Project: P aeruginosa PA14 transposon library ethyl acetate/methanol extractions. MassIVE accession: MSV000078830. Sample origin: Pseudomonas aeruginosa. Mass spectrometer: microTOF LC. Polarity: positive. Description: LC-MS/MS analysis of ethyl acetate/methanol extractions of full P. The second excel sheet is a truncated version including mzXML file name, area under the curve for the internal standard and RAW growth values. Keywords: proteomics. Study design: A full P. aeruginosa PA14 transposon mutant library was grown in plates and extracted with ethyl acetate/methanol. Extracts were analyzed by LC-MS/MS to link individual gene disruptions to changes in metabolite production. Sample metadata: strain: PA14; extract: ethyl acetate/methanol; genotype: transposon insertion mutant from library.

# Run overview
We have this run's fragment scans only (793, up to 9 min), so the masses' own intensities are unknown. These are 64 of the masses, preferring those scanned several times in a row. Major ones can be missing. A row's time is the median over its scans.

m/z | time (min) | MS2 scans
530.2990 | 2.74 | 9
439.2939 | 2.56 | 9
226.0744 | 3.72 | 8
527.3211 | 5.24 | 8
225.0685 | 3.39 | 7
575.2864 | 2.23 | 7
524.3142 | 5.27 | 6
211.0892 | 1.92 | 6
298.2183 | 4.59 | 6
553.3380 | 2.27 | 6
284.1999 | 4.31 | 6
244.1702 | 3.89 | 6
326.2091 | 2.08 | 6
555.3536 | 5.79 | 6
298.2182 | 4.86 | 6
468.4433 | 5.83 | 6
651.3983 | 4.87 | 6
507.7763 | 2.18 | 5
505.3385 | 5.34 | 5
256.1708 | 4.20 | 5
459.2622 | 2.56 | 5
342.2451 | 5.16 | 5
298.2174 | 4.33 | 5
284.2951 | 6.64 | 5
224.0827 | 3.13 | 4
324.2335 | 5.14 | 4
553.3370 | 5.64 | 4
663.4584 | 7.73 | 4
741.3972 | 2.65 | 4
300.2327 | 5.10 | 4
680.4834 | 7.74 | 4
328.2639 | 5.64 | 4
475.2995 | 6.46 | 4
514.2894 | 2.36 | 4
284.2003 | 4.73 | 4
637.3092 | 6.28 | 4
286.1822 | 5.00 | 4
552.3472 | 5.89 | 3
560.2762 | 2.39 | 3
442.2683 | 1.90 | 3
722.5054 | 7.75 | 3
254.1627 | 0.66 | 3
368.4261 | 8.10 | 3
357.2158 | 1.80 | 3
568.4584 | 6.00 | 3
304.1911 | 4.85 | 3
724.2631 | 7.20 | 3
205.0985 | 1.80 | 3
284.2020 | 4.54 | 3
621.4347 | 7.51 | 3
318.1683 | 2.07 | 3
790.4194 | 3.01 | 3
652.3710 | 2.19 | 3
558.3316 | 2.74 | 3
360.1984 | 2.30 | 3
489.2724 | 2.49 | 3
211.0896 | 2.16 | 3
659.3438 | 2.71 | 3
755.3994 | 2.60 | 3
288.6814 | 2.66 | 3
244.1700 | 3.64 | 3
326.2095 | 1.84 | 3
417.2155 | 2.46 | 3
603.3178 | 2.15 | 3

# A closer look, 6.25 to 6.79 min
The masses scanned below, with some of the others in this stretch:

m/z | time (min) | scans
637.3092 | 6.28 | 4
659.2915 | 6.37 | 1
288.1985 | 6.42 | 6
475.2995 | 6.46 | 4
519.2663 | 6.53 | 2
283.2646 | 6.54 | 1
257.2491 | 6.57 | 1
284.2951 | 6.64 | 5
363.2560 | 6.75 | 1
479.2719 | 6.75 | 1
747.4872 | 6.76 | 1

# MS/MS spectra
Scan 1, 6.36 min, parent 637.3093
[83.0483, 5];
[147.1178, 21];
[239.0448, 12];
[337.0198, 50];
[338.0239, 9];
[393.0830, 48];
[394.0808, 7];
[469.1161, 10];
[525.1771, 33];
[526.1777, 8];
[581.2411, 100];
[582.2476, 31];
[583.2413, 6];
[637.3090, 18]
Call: Ion formula probably C33H51O8P2+.
Structure candidates for C33H50O8P2 [M+H]+, most likely first:
- 47% CC(C)(C)c1ccc(OP2(=O)OCC3(CO2)COP(=O)(Oc2ccc(C(C)(C)C)cc2C(C)(C)C)OC3)c(C(C)(C)C)c1
- 53% something else

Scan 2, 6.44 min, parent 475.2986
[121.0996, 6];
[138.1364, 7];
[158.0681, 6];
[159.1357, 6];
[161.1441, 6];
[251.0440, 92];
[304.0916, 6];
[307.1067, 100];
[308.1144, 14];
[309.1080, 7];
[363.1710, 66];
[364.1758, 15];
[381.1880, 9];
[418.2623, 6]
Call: [M+H]+ of C28H43O4P; best candidate, uncertain: bis(2,4-ditert-butylphenyl) hydrogen phosphate, CC(C)(C)c1ccc(OP(=O)(O)Oc2ccc(C(C)(C)C)cc2C(C)(C)C)c(C(C)(C)C)c1. Likely class: Organic phosphoric acids and derivatives.
Structure candidates for C28H43O4P [M+H]+, most likely first:
- 66% bis(2,4-ditert-butylphenyl) hydrogen phosphate, CC(C)(C)c1ccc(OP(=O)(O)Oc2ccc(C(C)(C)C)cc2C(C)(C)C)c(C(C)(C)C)c1
- 34% something else

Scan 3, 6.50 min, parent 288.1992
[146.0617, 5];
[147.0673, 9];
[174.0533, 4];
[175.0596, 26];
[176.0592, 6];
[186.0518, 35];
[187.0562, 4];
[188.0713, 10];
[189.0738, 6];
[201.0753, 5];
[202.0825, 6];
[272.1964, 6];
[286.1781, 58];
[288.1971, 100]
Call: Reads as calcium adduct ion (CaC17H30N+).

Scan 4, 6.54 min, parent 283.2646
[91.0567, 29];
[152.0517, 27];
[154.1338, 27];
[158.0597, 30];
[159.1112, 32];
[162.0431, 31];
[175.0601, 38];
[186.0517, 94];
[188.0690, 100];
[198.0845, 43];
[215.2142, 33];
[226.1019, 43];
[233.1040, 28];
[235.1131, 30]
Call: Ion formula probably C18H35O2+. This scan alone may not settle the call. Some main peaks are unassigned, so the spectrum may be mixed.

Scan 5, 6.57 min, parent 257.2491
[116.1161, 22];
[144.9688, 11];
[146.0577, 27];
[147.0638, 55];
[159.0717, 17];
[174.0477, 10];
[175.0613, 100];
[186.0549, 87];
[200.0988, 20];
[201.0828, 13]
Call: Ion formula probably C16H33O2+. This scan alone may not settle the call. Some main peaks are unassigned, so the spectrum may be mixed.

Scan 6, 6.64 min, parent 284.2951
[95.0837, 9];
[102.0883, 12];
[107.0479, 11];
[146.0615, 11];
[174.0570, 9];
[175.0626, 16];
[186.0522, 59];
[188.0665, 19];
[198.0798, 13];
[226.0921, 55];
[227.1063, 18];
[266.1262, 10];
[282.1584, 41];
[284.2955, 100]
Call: Ion formula probably C18H38NO+. This scan alone may not settle the call. Some main peaks are unassigned, so the spectrum may be mixed.

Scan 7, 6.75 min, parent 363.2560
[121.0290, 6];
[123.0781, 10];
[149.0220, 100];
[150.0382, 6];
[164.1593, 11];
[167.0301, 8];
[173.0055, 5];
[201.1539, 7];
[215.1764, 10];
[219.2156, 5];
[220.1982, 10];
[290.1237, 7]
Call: [M+H]+ of C22H34O4; a weak lead is Diheptyl phthalate, CCCCCCCOC(=O)c1ccccc1C(=O)OCCCCCCC or something close to it. Likely class: Benzene and substituted derivatives.
Structure candidates for C22H34O4 [M+H]+, most likely first:
- 22% Diheptyl phthalate, CCCCCCCOC(=O)c1ccccc1C(=O)OCCCCCCC
- 3% 1-O-hexyl 2-O-octan-4-yl benzene-1,2-dicarboxylate, CCCCCCOC(=O)c1ccccc1C(=O)OC(CCC)CCCC
- 3% Diisoheptyl phthalate, CC(C)CCCCOC(=O)c1ccccc1C(=O)OCCCCC(C)C
- 72% something else

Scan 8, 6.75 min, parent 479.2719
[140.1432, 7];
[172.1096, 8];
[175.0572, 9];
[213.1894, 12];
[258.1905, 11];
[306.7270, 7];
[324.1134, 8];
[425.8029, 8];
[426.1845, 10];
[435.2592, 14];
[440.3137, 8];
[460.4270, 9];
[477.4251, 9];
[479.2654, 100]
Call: Ion formula probably C28H41NaO3P+. Another ion of the same compound would help confirm this.

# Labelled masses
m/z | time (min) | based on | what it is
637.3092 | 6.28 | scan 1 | tentatively C33H51O8P2+
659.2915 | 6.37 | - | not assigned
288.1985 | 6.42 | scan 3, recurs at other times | probably a calcium adduct ion (perhaps background, or a peak's tail)
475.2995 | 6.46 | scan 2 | tentatively bis(2,4-ditert-butylphenyl) hydrogen phosphate, C28H43O4P [M+H]+, usually a lab contaminant
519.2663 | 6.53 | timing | probably [M+2Na-H]+ of the molecule that gives 475.2995 (C28H43O4P), usually a lab contaminant
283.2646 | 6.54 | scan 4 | tentatively C18H35O2+ (the spectrum may be mixed)
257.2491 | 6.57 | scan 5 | tentatively C16H33O2+ (the spectrum may be mixed)
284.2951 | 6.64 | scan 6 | tentatively C18H38NO+ (the spectrum may be mixed)
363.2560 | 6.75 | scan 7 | tentatively Diheptyl phthalate or an isomer, C22H34O4 [M+H]+, usually a lab contaminant
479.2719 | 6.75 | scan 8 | tentatively C28H41NaO3P+
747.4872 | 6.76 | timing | probably [2M+Na]+ of the molecule that gives 363.2560 (tentatively Diheptyl phthalate or an isomer), usually a lab contaminant

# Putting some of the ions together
- At 6.46 min, 2 masses probably come from one molecule, tentatively bis(2,4-ditert-butylphenyl) hydrogen phosphate (C28H43O4P), usually a lab contaminant: 475.2995 [M+H]+ and 519.2663 [M+2Na-H]+.
- At 6.75 min, 2 masses probably come from one molecule, tentatively Diheptyl phthalate or an isomer (C22H34O4), usually a lab contaminant: 363.2560 [M+H]+ and 747.4872 [2M+Na]+.